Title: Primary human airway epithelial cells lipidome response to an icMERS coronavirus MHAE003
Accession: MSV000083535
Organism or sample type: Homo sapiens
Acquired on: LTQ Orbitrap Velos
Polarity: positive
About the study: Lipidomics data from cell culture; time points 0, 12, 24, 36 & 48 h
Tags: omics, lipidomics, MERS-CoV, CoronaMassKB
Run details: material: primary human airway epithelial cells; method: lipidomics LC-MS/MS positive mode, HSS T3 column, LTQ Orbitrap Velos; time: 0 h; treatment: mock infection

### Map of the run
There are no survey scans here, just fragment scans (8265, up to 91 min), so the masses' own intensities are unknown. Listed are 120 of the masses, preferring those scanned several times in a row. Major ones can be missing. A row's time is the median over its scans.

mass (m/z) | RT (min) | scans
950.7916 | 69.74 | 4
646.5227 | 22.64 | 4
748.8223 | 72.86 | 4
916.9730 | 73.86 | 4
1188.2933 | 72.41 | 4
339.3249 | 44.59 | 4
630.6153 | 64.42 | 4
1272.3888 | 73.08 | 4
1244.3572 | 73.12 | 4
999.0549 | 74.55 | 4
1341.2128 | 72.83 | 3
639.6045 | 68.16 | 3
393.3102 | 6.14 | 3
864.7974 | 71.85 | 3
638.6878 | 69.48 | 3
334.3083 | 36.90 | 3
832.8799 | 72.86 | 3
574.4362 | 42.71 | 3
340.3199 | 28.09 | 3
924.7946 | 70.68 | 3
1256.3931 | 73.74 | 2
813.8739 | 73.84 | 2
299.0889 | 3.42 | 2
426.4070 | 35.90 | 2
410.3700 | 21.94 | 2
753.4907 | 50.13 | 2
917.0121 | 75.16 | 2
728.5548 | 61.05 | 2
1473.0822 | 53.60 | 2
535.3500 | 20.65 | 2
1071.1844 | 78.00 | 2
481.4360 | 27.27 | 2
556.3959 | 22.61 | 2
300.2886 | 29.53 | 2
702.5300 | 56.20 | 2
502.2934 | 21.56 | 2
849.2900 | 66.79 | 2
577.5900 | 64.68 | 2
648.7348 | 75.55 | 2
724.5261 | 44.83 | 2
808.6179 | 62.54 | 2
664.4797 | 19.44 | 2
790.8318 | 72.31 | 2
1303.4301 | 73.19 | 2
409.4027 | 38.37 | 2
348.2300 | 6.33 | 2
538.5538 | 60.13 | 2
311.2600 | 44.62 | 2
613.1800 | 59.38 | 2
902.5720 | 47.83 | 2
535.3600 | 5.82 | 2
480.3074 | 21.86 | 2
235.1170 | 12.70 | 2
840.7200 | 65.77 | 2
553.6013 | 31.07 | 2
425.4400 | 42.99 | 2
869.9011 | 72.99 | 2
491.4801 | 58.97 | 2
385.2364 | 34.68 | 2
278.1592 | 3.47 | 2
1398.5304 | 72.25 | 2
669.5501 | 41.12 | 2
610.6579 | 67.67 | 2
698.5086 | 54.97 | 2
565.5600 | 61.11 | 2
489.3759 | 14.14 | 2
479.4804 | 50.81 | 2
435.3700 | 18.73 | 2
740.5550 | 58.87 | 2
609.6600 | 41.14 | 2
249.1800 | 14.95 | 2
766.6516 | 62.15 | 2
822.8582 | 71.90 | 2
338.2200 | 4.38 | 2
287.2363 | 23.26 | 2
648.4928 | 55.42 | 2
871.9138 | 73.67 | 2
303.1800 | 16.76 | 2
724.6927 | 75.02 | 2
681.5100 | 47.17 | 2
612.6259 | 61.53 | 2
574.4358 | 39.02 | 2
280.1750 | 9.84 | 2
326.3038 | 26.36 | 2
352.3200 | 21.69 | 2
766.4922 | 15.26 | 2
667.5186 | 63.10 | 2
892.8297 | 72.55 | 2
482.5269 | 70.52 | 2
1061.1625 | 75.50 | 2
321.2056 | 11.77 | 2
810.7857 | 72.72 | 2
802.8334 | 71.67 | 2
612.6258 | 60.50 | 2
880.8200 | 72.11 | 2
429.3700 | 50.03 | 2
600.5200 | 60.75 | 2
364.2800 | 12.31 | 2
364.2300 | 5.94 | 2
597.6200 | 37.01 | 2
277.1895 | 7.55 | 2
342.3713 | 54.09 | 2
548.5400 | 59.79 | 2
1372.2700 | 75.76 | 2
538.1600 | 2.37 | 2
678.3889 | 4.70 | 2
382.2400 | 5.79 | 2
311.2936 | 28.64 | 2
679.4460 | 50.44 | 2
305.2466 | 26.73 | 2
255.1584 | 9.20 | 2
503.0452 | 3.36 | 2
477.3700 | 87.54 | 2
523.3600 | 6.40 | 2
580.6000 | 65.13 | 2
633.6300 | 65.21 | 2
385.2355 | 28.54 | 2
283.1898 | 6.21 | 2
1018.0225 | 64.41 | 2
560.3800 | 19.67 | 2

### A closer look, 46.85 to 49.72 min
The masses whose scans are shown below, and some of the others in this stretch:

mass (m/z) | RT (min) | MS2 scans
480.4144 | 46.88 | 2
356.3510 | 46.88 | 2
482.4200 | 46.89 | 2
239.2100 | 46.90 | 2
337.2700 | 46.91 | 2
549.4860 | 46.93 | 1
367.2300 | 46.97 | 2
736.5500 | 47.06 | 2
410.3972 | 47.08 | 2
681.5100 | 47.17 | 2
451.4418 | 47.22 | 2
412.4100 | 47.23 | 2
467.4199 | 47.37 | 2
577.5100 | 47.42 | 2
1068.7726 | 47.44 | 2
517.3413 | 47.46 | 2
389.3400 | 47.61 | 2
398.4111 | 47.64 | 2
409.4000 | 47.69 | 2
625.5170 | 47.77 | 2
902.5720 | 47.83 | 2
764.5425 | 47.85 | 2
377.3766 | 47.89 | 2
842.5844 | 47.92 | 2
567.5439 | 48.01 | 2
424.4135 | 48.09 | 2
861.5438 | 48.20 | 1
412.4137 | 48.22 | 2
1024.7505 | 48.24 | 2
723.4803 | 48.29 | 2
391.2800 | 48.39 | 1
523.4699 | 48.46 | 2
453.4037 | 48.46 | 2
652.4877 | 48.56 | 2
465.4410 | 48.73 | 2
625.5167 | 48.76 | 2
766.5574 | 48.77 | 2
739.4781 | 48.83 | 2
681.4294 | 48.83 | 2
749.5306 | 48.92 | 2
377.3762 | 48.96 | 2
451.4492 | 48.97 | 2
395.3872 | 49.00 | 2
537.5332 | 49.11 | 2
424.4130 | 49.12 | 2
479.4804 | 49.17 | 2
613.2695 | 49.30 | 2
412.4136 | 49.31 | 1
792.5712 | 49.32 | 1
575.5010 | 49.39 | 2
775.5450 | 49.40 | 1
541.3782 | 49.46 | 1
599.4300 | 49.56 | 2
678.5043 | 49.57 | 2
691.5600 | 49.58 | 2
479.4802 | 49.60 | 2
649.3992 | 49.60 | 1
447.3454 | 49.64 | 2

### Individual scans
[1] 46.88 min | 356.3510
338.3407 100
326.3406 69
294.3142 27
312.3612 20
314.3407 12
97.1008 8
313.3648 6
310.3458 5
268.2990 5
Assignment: Ion C22H46NO2+, likely [M+H]+ of C22H45NO2; structure open.
Chance of each structure for C22H45NO2 [M+H]+:
n-oleyldiethanolamine, CCCCCCCCC=CCCCCCCCCN(CCO)CCO (0.12)
not listed (0.88)
Peak assignments:
m/z 338.3407 C22H44NO+ loss of H2O
m/z 326.3406 C21H44NO+ loss of CH2O
m/z 314.3407 C20H44NO+ loss of C2H2O
m/z 312.3612 C21H46N+ loss of CO2
m/z 310.3458 C21H44N+ loss of CH2O2
m/z 294.3142 C20H40N+ loss of C2H6O2
m/z 268.2990 C18H38N+ loss of C4H8O2
m/z 97.1008 C7H13+

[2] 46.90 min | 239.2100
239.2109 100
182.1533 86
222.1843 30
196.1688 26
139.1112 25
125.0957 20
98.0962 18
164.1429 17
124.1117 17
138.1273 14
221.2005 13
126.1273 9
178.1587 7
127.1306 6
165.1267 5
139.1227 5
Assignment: Ion C14H27N2O+, likely [M+H]+ of C14H26N2O; structure open.
Peak assignments:
m/z 239.2109 precursor
m/z 222.1843 C14H24NO+ loss of NH3
m/z 221.2005 C14H25N2+ loss of H2O
m/z 196.1688 C12H22NO+ loss of C2H5N
m/z 182.1533 C11H20NO+ loss of C3H7N
m/z 178.1587 C12H20N+ loss of C2H7NO
m/z 165.1267 C11H17O+ loss of C3H10N2
m/z 164.1429 C11H18N+ loss of C3H9NO
m/z 139.1227 C8H15N2+
m/z 139.1112 C9H15O+
m/z 138.1273 C9H16N+
m/z 126.1273 C8H16N+
m/z 125.0957 C8H13O+
m/z 124.1117 C8H14N+
m/z 98.0962 C6H12N+

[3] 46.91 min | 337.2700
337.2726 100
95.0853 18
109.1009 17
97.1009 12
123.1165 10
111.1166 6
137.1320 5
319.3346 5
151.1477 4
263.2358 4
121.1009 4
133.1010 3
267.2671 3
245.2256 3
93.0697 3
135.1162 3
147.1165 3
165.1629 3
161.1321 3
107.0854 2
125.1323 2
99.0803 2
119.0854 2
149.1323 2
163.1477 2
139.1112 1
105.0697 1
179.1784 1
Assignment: The ion is C21H37O3+.
Peak assignments:
m/z 337.2726 precursor
m/z 267.2671 C18H35O+ loss of C3H2O2
m/z 263.2358 C18H31O+ loss of C3H6O2
m/z 245.2256 C18H29+ loss of C3H8O3
m/z 179.1784 C13H23+
m/z 165.1629 C12H21+
m/z 163.1477 C12H19+
m/z 161.1321 C12H17+
m/z 151.1477 C11H19+
m/z 149.1323 C11H17+
m/z 147.1165 C11H15+
m/z 139.1112 C9H15O+
m/z 137.1320 C10H17+
m/z 135.1162 C10H15+
m/z 133.1010 C10H13+
m/z 125.1323 C9H17+
m/z 123.1165 C9H15+
m/z 121.1009 C9H13+
m/z 119.0854 C9H11+
m/z 111.1166 C8H15+
m/z 109.1009 C8H13+
m/z 107.0854 C8H11+
m/z 105.0697 C8H9+
m/z 99.0803 C6H11O+
m/z 97.1009 C7H13+
m/z 95.0853 C7H11+
m/z 93.0697 C7H9+

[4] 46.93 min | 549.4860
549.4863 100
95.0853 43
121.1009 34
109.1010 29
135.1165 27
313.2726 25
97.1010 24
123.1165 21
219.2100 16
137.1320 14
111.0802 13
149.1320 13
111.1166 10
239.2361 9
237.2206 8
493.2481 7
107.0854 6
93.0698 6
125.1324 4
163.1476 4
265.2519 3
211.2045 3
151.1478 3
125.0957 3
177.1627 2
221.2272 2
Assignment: Ion C35H65O4+, likely [M+H-H2O]+ of C35H66O5; structure open. Class: Glycerolipids.
Peak assignments:
m/z 549.4863 precursor
m/z 313.2726 C19H37O3+
m/z 265.2519 C18H33O+
m/z 239.2361 C16H31O+
m/z 237.2206 C16H29O+
m/z 221.2272 C16H29+
m/z 219.2100 C16H27+
m/z 211.2045 C14H27O+
m/z 177.1627 C13H21+
m/z 163.1476 C12H19+
m/z 151.1478 C11H19+
m/z 149.1320 C11H17+
m/z 137.1320 C10H17+
m/z 135.1165 C10H15+
m/z 125.1324 C9H17+
m/z 125.0957 C8H13O+
m/z 123.1165 C9H15+
m/z 121.1009 C9H13+
m/z 111.1166 C8H15+
m/z 111.0802 C7H11O+
m/z 109.1010 C8H13+
m/z 107.0854 C8H11+
m/z 97.1010 C7H13+
m/z 95.0853 C7H11+
m/z 93.0698 C7H9+

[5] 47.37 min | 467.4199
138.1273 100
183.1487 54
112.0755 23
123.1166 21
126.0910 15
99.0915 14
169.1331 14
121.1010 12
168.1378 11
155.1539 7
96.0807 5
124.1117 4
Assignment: Ion C28H55N2O3+, likely [M+H]+ of C28H54N2O3; structure open.
Peak assignments:
m/z 183.1487 C10H19N2O+
m/z 169.1331 C9H17N2O+
m/z 168.1378 C10H18NO+
m/z 155.1539 C9H19N2+
m/z 138.1273 C9H16N+
m/z 126.0910 C7H12NO+
m/z 124.1117 C8H14N+
m/z 123.1166 C9H15+
m/z 121.1010 C9H13+
m/z 112.0755 C6H10NO+
m/z 99.0915 C5H11N2+
m/z 96.0807 C6H10N+

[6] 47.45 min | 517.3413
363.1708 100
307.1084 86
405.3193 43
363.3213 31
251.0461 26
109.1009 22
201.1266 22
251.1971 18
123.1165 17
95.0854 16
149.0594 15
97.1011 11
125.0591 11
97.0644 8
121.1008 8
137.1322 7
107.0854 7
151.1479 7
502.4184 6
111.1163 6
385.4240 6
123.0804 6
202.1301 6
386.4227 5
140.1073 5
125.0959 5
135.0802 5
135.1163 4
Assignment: Small ions: 151.1479 C11H19+, 137.1322 C10H17+, 123.1165 C9H15+, 123.0804 C8H11O+, 121.1008 C9H13+, 111.1163 C8H15+, 109.1009 C8H13+, 107.0854 C8H11+, 97.1011 C7H13+, 95.0854 C7H11+.

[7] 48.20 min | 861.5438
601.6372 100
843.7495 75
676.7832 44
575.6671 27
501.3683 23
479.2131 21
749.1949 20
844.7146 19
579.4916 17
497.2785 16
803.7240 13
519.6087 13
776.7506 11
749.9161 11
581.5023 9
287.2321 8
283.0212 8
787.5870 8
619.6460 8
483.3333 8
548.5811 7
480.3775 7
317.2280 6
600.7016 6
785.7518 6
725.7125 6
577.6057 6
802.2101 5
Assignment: Tentative composition C43H83NaO13P+. Much of the strong signal is not assigned to this ion.

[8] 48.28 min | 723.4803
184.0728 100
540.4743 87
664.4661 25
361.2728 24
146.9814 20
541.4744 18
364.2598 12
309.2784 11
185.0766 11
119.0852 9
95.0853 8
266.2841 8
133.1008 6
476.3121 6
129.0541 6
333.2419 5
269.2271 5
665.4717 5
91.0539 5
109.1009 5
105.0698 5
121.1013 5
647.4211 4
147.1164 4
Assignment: Small ions: 133.1008 C10H13+, 119.0852 C9H11+, 95.0853 C7H11+.

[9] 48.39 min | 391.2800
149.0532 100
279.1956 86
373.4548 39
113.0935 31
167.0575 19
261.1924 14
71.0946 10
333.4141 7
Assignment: Tentative composition C24H39O4+. This scan alone may not settle the call. Much of the strong signal is not assigned to this ion.

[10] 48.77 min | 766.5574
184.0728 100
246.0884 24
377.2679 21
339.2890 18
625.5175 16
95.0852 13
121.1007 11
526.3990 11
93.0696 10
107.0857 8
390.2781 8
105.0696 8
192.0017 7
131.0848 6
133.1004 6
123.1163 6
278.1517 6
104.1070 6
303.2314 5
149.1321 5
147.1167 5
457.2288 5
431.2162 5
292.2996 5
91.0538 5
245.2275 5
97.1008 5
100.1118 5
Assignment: Small ions: 149.1321 C11H17+, 147.1167 C11H15+, 133.1004 C10H13+, 131.0848 C10H11+, 123.1163 C9H15+, 121.1007 C9H13+, 107.0857 C8H11+, 105.0696 C8H9+, 104.1070 C5H14NO+, 95.0852 C7H11+, 93.0696 C7H9+.

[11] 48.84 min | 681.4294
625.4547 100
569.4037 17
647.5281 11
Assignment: Candidate ion formulas, none certain: C32H67NaO11P+ 0.11.

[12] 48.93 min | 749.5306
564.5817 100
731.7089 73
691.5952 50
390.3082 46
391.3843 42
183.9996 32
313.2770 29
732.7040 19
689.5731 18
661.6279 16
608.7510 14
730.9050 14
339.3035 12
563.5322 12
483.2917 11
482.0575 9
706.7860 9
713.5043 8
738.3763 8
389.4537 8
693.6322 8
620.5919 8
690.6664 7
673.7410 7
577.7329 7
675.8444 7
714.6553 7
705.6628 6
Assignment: Tentative composition C40H78O10P+.

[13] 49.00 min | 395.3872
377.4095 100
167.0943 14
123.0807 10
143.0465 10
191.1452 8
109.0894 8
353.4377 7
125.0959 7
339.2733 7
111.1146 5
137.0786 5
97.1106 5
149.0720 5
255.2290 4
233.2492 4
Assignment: The ion is C26H51O2+. This scan alone may not settle the call. Much of the strong signal is not assigned to this ion.

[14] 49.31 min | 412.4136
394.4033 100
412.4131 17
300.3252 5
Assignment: Ion C26H54NO2+, likely [M+H]+ of C26H53NO2; structure open.
Peak assignments:
m/z 412.4131 precursor
m/z 394.4033 C26H52NO+ loss of H2O
m/z 300.3252 C19H42NO+

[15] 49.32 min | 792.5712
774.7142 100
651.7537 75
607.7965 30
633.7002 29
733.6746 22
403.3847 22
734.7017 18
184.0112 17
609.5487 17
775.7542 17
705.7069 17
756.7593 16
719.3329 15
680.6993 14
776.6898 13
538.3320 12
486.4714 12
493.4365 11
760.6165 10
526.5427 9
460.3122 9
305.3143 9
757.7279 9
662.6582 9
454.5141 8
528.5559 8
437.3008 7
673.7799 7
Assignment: Tentative composition C42H83NO10P+. Much of the strong signal is not assigned to this ion.

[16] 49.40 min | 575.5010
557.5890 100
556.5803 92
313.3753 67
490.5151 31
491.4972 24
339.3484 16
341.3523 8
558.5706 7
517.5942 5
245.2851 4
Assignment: Tentative composition C37H67O4+. This scan alone may not settle the call. Much of the strong signal is not assigned to this ion.

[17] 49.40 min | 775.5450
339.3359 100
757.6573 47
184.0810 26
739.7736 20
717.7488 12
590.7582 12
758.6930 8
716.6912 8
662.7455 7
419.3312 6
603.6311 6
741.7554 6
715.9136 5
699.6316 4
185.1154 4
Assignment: Tentative composition C42H80O10P+. This scan alone may not settle the call. Much of the strong signal is not assigned to this ion.

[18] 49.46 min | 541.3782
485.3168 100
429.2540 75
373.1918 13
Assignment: Tentative composition C34H54O3P+.
Peak assignments:
m/z 485.3168 C30H46O3P+ loss of C4H8
m/z 429.2540 C26H38O3P+
m/z 373.1918 C22H30O3P+

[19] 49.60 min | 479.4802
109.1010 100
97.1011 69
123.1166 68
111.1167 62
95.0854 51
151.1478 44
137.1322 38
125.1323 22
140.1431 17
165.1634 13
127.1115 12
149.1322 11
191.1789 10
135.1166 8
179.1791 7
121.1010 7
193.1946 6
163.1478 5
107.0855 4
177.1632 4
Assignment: Small ions: 165.1634 C12H21+, 151.1478 C11H19+, 149.1322 C11H17+, 140.1431 C9H18N+, 137.1322 C10H17+, 135.1166 C10H15+, 125.1323 C9H17+, 123.1166 C9H15+, 121.1010 C9H13+, 111.1167 C8H15+, 109.1010 C8H13+, 97.1011 C7H13+, 95.0854 C7H11+.

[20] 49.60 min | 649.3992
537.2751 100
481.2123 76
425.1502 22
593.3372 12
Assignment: Candidate ion formulas, none certain: C40H58O5P+ 0.18. Mass differences fit C4H8 to 593.3372.

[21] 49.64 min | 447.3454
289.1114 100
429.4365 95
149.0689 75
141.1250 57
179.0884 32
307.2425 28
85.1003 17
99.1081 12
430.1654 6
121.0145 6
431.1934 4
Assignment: Tentative composition C28H47O4+. This scan alone may not settle the call. Much of the strong signal is not assigned to this ion.

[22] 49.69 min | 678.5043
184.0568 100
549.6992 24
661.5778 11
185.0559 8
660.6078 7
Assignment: Candidate ion formulas, none certain: C36H73NO8P+ 0.16.

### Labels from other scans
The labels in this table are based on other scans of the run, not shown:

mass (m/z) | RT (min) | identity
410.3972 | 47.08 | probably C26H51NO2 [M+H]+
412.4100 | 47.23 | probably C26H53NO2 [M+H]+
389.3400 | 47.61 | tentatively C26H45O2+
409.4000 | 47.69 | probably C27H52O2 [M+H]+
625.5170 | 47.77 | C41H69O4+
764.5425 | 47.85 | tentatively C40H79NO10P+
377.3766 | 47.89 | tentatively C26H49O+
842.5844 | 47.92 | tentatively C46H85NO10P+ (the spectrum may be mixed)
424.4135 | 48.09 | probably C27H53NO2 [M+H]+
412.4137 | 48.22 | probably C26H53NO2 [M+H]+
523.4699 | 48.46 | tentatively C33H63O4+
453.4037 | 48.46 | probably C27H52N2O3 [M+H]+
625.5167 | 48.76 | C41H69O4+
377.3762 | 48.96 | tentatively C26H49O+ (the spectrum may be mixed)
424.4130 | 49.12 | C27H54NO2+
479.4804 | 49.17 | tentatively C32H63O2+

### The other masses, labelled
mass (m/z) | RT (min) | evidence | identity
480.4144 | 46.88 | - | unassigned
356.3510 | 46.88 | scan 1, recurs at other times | probably C22H45NO2 [M+H]+ (perhaps background, or a peak's tail)
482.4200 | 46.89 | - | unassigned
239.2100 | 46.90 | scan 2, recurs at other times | probably C14H26N2O [M+H]+ (perhaps background, or a peak's tail)
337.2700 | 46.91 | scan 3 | C21H37O3+
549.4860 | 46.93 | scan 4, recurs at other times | probably C35H66O5 [M+H-H2O]+ (perhaps background, or a peak's tail)
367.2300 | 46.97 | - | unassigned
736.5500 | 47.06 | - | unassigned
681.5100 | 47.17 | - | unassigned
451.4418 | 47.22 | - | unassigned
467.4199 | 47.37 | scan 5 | probably C28H54N2O3 [M+H]+
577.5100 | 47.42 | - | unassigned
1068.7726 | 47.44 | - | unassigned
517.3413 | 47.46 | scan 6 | unassigned
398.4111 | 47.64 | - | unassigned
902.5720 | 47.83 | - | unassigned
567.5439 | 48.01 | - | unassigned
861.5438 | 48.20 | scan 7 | tentatively C43H83NaO13P+ (the spectrum may be mixed)
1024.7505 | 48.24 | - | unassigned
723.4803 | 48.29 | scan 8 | unassigned
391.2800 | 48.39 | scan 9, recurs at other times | tentatively C24H39O4+ (the spectrum may be mixed) (perhaps background, or a peak's tail)
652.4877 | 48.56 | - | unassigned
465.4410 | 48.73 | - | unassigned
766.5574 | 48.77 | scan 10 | unassigned
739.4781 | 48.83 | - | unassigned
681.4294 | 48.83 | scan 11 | unassigned
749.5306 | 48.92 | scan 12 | tentatively C40H78O10P+
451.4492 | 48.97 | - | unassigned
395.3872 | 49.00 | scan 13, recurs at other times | probably C26H51O2+ (the spectrum may be mixed) (perhaps background, or a peak's tail)
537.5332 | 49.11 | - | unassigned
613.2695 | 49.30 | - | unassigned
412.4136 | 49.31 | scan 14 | probably C26H53NO2 [M+H]+
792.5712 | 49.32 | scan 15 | tentatively C42H83NO10P+ (the spectrum may be mixed)
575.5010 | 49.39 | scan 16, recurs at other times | tentatively C37H67O4+ (the spectrum may be mixed) (perhaps background, or a peak's tail)
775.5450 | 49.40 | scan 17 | tentatively C42H80O10P+ (the spectrum may be mixed)
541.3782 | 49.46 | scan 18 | tentatively C34H54O3P+
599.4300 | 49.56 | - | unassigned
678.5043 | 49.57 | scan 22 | unassigned
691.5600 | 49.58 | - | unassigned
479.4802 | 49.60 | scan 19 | unassigned
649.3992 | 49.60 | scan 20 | unassigned
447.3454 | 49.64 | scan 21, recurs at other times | tentatively C28H47O4+ (the spectrum may be mixed) (perhaps background, or a peak's tail)